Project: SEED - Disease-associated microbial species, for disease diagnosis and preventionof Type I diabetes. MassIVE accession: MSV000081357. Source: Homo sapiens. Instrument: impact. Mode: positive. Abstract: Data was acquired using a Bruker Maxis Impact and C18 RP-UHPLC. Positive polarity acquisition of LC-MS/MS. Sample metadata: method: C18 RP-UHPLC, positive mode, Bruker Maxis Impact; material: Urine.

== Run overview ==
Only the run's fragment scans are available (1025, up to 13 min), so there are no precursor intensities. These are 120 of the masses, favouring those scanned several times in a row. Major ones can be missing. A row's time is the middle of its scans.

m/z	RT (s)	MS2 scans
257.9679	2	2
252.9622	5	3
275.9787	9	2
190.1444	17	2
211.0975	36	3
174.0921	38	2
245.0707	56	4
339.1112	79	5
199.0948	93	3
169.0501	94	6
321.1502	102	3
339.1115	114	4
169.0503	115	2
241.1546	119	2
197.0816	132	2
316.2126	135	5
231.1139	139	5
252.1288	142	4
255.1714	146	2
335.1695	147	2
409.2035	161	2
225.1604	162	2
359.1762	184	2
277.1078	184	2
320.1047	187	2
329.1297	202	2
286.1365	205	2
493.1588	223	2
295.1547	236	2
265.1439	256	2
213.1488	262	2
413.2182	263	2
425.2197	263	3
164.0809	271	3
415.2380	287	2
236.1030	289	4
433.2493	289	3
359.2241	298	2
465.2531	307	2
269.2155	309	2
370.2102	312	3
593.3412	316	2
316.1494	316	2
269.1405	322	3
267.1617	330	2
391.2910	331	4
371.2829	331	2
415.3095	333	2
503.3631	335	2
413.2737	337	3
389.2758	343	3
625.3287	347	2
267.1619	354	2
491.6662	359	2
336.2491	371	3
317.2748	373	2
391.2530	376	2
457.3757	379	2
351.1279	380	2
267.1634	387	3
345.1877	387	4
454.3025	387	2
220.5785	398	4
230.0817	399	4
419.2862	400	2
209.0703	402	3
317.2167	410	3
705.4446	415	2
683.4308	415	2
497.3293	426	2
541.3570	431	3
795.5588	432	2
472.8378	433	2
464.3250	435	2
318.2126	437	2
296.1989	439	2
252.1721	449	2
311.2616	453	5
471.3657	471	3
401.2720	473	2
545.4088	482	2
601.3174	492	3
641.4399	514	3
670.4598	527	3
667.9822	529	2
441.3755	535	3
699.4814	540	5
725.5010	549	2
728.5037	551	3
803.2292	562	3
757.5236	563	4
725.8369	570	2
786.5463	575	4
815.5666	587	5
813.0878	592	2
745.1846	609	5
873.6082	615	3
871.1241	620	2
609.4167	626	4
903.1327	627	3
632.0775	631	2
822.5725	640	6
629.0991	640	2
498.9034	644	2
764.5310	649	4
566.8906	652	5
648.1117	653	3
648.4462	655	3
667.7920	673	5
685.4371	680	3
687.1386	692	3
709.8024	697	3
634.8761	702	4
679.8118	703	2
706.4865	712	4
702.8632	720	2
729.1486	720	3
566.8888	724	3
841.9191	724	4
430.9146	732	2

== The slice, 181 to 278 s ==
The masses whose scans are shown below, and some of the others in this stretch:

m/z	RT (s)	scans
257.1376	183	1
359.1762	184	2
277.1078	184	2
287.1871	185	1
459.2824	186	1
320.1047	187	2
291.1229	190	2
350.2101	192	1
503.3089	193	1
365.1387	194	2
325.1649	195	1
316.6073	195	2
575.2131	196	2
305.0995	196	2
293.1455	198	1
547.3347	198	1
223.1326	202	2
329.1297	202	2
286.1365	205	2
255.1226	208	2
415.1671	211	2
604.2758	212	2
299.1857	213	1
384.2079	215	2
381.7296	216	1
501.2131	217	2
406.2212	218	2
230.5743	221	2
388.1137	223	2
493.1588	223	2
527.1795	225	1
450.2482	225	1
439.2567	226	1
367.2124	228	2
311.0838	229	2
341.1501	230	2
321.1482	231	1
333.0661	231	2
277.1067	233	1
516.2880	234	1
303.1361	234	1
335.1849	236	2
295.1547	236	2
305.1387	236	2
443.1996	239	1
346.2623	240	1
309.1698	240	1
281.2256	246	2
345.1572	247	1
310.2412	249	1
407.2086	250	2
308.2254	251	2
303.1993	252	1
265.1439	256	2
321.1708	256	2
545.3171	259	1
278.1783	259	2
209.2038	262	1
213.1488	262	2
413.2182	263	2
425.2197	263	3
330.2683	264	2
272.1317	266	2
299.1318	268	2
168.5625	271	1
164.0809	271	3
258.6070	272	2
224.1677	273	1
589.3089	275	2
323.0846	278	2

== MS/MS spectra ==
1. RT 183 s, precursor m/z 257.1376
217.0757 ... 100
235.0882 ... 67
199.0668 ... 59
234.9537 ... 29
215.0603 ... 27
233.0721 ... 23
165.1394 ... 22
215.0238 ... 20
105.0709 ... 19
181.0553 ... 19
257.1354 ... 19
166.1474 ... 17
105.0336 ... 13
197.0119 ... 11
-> By mass alone: 165.1394 C10H17N2+.

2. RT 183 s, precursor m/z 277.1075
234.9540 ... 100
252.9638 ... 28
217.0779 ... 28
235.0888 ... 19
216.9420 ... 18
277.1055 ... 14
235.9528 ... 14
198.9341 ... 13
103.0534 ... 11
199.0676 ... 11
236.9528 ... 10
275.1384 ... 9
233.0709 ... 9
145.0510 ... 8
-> Tentative composition C15H17O5+. This scan alone may not settle the call. Much of the strong signal is not assigned to this ion.

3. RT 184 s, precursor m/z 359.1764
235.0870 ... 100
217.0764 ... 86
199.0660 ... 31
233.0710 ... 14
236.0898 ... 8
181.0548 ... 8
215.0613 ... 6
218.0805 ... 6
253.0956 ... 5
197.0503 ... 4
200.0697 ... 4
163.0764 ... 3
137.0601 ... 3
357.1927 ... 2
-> Tentative formulas, best first: C20H24FN2O3+, score 0.12.

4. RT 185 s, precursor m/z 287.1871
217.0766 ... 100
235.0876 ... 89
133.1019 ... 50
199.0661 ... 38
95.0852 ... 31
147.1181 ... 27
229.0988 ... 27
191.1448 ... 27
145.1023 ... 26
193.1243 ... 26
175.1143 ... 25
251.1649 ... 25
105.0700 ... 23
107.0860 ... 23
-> Likely formula C15H26O5 ([M+H]+, ion C15H27O5+). Estimated probability 0.78.
Assigned peaks: 251.1649 C15H23O3+; 193.1243 C12H17O2+; 191.1448 C13H19O+; 147.1181 C11H15+; 145.1023 C11H13+; 133.1019 C10H13+; 107.0860 C8H11+; 105.0700 C8H9+; 95.0852 C7H11+

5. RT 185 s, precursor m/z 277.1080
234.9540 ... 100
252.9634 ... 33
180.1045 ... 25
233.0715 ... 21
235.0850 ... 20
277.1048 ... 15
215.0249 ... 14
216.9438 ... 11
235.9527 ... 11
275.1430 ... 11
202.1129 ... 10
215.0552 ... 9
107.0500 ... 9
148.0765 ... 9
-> Tentative composition C15H17O5+. This scan alone may not settle the call. Much of the strong signal is not assigned to this ion.

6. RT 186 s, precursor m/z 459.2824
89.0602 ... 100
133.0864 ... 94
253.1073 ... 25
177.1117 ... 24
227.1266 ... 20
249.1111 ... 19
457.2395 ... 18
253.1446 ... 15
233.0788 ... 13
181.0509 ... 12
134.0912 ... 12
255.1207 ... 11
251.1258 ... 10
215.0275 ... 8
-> [M+H]+ of C20H42O11, probably decaethylene glycol, OCCOCCOCCOCCOCCOCCOCCOCCOCCOCCO. Estimated probability 0.82.
Assigned peaks: 251.1258 C14H19O4+; 249.1111 C14H17O4+; 233.0788 C13H13O4+; 227.1266 C12H19O4+; 181.0509 C9H9O4+; 177.1117 C8H17O4+; 133.0864 C6H13O3+; 89.0602 C4H9O2+
Possible structures for C20H42O11 [M+H]+ (probability): decaethylene glycol, OCCOCCOCCOCCOCCOCCOCCOCCOCCOCCO: 0.82; none of these: 0.18

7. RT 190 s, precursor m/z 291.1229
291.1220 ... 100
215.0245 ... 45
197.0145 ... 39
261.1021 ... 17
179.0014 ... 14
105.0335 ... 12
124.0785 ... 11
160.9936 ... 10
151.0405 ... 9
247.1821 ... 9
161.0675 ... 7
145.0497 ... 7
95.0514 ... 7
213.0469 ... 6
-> Unassigned.

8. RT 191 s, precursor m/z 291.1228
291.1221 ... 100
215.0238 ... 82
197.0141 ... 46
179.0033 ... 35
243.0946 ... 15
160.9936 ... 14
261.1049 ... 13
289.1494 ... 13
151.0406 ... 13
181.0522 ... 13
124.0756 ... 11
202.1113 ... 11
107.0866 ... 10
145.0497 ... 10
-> By mass alone: 107.0866 C8H11+.

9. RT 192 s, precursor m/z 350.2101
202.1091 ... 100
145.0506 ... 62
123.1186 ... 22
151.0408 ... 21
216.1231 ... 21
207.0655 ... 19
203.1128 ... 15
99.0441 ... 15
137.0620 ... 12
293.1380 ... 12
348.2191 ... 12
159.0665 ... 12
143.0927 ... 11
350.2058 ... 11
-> Tentative composition C18H28N3O4+. The call may need more than this one scan. Estimated probability 0.58.
Assigned peaks: 350.2058 C18H28N3O4+ precursor; 216.1231 C10H18NO4+; 207.0655 C11H11O4+; 202.1091 C9H16NO4+; 159.0665 C7H11O4+; 151.0408 C8H7O3+; 145.0506 C6H9O4+; 123.1186 C9H15+; 99.0441 C5H7O2+

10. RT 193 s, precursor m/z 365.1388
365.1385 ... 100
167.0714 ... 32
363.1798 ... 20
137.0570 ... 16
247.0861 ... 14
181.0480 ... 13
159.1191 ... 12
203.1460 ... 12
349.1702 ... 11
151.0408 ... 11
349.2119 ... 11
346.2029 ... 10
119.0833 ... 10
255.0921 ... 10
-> Tentative composition C20H22NaO5+. This scan alone may not settle the call.

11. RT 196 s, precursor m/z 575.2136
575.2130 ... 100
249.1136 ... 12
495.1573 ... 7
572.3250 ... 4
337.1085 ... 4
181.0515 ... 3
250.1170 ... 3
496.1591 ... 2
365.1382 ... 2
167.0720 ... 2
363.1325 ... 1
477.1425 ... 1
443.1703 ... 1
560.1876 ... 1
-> Likely Lyoniside, COc1cc(C2c3c(cc(OC)c(O)c3OC)CC(CO)C2COC2OCC(O)C(O)C2O)cc(OC)c1O or a close isomer (C27H36O12, [M+Na]+). Estimated probability 0.79.
Assigned peaks: 575.2130 C27H36NaO12+ precursor; 249.1136 C14H17O4+; 181.0515 C9H9O4+; 167.0720 C9H11O3+
Possible structures for C27H36O12 [M+Na]+ (probability): Lyoniside, COc1cc(C2c3c(cc(OC)c(O)c3OC)CC(CO)C2COC2OCC(O)C(O)C2O)cc(OC)c1O: 0.25; COc1cc(C2c3c(cc(OC)c(OC4OCC(O)C(O)C4O)c3OC)CC(CO)C2CO)cc(OC)c1O: 0.05; none of these: 0.70

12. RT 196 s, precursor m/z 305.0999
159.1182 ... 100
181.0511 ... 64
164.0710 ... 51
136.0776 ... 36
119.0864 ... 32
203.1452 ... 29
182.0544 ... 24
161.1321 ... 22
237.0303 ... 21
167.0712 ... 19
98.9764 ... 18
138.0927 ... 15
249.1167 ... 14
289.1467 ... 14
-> Unassigned.

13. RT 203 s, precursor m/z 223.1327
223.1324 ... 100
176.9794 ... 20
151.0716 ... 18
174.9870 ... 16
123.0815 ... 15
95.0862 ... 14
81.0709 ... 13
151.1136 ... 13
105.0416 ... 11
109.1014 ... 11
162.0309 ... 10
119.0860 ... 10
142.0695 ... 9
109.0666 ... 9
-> Tentative composition C13H19O3+.

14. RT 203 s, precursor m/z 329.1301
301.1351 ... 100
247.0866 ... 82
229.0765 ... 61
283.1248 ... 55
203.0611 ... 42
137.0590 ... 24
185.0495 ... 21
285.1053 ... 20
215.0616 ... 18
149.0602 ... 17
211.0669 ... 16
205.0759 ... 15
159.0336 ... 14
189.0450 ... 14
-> Mass differences fit CO to 301.1351, CH2O2 to 283.1248. Tentative formulas, best first: C18H18FN2O3+, score 0.72. Top candidate: [M+H]+ of C18H17FN2O3. If C18H18FN2O3+: assigned product ions: 301.1351 C17H18FN2O2+, 285.1053 C16H14FN2O2+, 283.1248 C17H16FN2O+, 211.0669 C13H8FN2+, 203.0611 C11H8FN2O+, 189.0450 C10H6FN2O+, 185.0495 C11H6FN2+, 137.0590 C8H9O2+.

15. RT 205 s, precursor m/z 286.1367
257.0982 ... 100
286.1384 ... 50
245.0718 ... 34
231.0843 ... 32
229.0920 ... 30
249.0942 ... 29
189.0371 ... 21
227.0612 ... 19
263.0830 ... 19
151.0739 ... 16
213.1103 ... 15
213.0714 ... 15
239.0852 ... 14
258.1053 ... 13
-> Mass differences fit C2H4 to 258.1053, C3H9N to 227.0612.

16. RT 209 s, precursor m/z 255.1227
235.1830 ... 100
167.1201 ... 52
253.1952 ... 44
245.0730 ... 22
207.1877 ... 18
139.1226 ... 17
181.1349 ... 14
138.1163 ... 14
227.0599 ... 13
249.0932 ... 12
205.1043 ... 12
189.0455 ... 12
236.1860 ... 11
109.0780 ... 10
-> Tentative composition C13H19O5+. This scan alone may not settle the call. Much of the strong signal is not assigned to this ion.

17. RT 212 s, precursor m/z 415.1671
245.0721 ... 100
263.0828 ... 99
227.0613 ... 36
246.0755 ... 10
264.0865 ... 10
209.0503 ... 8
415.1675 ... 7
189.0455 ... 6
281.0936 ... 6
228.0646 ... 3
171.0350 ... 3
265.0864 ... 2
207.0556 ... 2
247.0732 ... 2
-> Tentative formulas, best first: C22H27N2O4S+, score 0.21.

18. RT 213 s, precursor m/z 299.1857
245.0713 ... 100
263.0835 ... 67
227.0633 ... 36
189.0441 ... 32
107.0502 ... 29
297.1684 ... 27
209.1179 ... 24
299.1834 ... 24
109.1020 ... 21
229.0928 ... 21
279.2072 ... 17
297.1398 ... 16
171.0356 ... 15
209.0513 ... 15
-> By mass alone: 109.1020 C8H13+.

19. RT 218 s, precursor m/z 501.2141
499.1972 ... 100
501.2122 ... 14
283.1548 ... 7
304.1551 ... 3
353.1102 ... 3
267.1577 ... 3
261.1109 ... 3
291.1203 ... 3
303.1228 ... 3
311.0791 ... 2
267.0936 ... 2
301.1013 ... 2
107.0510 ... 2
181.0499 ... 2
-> Tentative composition C25H34NaO9+.

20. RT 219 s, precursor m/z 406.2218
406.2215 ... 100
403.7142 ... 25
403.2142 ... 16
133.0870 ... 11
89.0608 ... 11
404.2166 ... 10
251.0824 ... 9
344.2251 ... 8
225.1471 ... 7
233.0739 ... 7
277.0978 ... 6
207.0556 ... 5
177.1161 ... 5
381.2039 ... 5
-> Tentative composition C22H32NO6+. Another ion of the same compound would help confirm this.

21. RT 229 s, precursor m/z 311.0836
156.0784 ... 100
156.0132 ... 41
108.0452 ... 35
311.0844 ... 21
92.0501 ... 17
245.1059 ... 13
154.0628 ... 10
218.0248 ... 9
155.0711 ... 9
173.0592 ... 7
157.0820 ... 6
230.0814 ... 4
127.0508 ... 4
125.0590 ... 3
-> [M+H]+ of C12H14N4O4S; a weak lead is Sulfadimethoxine, COc1cc(NS(=O)(=O)c2ccc(N)cc2)nc(OC)n1 or something close to it. Another ion of the same compound would help confirm this. Estimated probability 0.58.
Assigned peaks: 311.0844 C12H15N4O4S+ precursor; 245.1059 C12H13N4O2+; 156.0132 C6H6NO2S+; 155.0711 C8H11O3+; 127.0508 C5H7N2O2+; 108.0452 C6H6NO+; 92.0501 C6H6N+

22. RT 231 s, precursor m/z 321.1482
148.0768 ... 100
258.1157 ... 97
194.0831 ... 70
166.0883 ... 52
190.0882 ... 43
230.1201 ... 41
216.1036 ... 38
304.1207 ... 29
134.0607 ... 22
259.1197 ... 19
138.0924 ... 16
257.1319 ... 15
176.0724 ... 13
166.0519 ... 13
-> Mass differences fit NH3 to 304.1207, CH2O2 + H2O to 257.1319. Tentative formulas, best first: C13H25N2O5S+, score 0.56; C16H21N2O5+, score 0.18. Top candidate: [M+H]+ of C13H24N2O5S. If C13H25N2O5S+: fragments: 304.1207 C13H22NO5S+, 258.1157 C12H20NO3S+, 257.1319 C12H21N2O2S+, 230.1201 C11H20NO2S+, 148.0768 C9H10NO+, 138.0924 C8H12NO+, 134.0607 C8H8NO+.

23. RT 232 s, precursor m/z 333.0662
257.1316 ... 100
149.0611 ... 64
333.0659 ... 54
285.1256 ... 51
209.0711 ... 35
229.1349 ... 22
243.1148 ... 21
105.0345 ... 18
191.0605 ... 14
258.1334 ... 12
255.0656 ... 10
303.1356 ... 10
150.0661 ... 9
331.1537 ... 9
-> Elutes with scan 21, and the two masses fit one molecule, C12H14N4O4S, as [M+H]+ there and [M+Na]+ here. The ion is then C12H14N4NaO4S+.

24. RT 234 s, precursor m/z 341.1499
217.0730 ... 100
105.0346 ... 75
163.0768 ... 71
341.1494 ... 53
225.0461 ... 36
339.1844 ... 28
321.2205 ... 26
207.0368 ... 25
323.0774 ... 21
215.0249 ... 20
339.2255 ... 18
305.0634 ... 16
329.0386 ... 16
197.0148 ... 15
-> Tentative composition C19H21N2O4+. Estimated probability 0.57.
Assigned peaks: 341.1494 C19H21N2O4+ precursor; 163.0768 C10H11O2+; 105.0346 C7H5O+

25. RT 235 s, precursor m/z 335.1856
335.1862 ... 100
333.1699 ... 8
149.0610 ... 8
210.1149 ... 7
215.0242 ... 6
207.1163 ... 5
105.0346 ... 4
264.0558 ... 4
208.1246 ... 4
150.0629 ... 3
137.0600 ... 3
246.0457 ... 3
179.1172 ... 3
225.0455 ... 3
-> Tentative composition C19H27O5+.

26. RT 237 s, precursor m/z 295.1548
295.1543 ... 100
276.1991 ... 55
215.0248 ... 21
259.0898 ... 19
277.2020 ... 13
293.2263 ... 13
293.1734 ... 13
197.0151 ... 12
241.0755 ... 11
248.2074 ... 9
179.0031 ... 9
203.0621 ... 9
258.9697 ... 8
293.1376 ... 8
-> Tentative composition C16H23O5+. The call may need more than this one scan.

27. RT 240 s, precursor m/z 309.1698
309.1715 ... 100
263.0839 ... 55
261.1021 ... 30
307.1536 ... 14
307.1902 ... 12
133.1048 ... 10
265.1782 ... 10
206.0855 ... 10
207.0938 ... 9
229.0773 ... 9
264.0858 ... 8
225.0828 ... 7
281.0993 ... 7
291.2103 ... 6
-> Mass differences fit CO2 to 265.1782.

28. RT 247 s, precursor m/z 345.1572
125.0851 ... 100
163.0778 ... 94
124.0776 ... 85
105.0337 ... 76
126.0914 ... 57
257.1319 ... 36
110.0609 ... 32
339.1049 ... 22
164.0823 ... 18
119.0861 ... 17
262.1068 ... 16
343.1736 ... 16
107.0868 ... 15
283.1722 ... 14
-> By mass alone: 124.0776 C7H10NO+, 107.0868 C8H11+.

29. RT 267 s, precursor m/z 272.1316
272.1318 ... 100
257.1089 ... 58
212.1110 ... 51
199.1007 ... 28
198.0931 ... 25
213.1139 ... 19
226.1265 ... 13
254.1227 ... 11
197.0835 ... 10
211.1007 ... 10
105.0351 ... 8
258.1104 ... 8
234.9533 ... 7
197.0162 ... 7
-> Mass differences fit H2O to 254.1227, CH2O2 to 226.1265, C2H4O2 to 212.1110. Tentative formulas, best first: C13H22NO3S+, score 0.49.

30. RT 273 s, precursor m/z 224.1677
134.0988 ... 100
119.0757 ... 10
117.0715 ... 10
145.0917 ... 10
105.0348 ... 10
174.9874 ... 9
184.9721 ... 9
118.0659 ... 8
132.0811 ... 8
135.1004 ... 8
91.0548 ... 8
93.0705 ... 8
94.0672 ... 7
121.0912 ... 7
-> By mass alone: 93.0705 C7H9+.

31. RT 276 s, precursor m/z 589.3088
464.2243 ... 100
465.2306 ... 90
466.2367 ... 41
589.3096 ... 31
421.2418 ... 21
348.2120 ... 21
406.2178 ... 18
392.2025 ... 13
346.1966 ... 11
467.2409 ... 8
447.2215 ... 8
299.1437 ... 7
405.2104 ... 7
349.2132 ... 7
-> Likely formula C33H40N4O6 ([M+H]+, ion C33H41N4O6+). This scan alone may not settle the call. Estimated probability 0.71.
Assigned peaks: 589.3096 C33H41N4O6+ precursor; 465.2306 C28H33O6+; 464.2243 C31H30NO3+; 392.2025 C28H26NO+; 348.2120 C15H30N3O6+; 346.1966 C15H28N3O6+; 299.1437 C22H19O+

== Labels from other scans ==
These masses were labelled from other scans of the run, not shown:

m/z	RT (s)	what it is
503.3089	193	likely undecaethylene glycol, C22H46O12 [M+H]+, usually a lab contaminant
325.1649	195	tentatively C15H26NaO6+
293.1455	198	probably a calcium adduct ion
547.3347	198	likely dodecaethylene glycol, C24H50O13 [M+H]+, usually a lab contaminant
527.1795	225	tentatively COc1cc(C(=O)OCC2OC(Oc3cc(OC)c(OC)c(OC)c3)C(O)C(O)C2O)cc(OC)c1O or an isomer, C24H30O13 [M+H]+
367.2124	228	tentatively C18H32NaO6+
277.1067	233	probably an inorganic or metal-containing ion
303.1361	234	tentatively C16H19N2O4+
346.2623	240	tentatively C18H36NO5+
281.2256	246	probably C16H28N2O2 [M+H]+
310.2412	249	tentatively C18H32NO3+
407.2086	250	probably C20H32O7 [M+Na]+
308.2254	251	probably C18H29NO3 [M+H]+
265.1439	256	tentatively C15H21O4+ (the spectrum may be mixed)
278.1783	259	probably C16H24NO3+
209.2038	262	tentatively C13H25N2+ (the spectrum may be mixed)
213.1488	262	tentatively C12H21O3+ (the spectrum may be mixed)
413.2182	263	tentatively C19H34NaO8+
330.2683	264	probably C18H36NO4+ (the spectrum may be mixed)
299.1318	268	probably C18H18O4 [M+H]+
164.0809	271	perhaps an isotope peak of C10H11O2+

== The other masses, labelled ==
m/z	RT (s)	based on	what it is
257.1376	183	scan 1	unassigned
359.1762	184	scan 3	unassigned
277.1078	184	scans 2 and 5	tentatively C15H17O5+ (the spectrum may be mixed)
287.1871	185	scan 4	probably C15H26O5 [M+H]+
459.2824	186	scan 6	likely decaethylene glycol, C20H42O11 [M+H]+, usually a lab contaminant
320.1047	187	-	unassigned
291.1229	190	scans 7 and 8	unassigned
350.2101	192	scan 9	tentatively C18H28N3O4+
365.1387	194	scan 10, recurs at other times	tentatively C20H22NaO5+ (perhaps background, or a peak's tail)
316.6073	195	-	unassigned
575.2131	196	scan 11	likely Lyoniside or an isomer, C27H36O12 [M+Na]+
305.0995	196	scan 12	unassigned
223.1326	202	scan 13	tentatively C13H19O3+
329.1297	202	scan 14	unassigned
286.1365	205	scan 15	unassigned
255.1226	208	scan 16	tentatively C13H19O5+ (the spectrum may be mixed)
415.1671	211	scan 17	unassigned
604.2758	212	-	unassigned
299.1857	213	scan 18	unassigned
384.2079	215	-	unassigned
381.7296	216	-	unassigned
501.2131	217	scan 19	tentatively C25H34NaO9+
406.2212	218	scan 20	tentatively C22H32NO6+
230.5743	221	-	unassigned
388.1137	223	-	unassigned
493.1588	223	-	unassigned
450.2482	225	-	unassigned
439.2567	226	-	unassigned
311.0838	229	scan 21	tentatively Sulfadimethoxine or an isomer, C12H14N4O4S [M+H]+, often an added standard
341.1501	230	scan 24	tentatively C19H21N2O4+
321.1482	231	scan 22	unassigned
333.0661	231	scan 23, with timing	probably [M+Na]+ of the molecule that gives 311.0838 (tentatively Sulfadimethoxine or an isomer), often an added standard
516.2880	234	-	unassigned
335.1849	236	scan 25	tentatively C19H27O5+
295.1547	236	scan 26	tentatively C16H23O5+
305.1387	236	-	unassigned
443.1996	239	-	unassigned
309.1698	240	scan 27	unassigned
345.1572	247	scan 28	unassigned
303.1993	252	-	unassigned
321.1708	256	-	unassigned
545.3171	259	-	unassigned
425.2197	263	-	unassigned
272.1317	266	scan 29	unassigned
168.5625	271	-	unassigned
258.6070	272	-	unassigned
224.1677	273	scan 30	unassigned
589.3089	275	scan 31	probably C33H40N4O6 [M+H]+
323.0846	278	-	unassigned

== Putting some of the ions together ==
- At 229 s, 2 masses probably come from one molecule, tentatively Sulfadimethoxine or an isomer (C12H14N4O4S), often an added standard: 311.0838 [M+H]+ and 333.0661 [M+Na]+.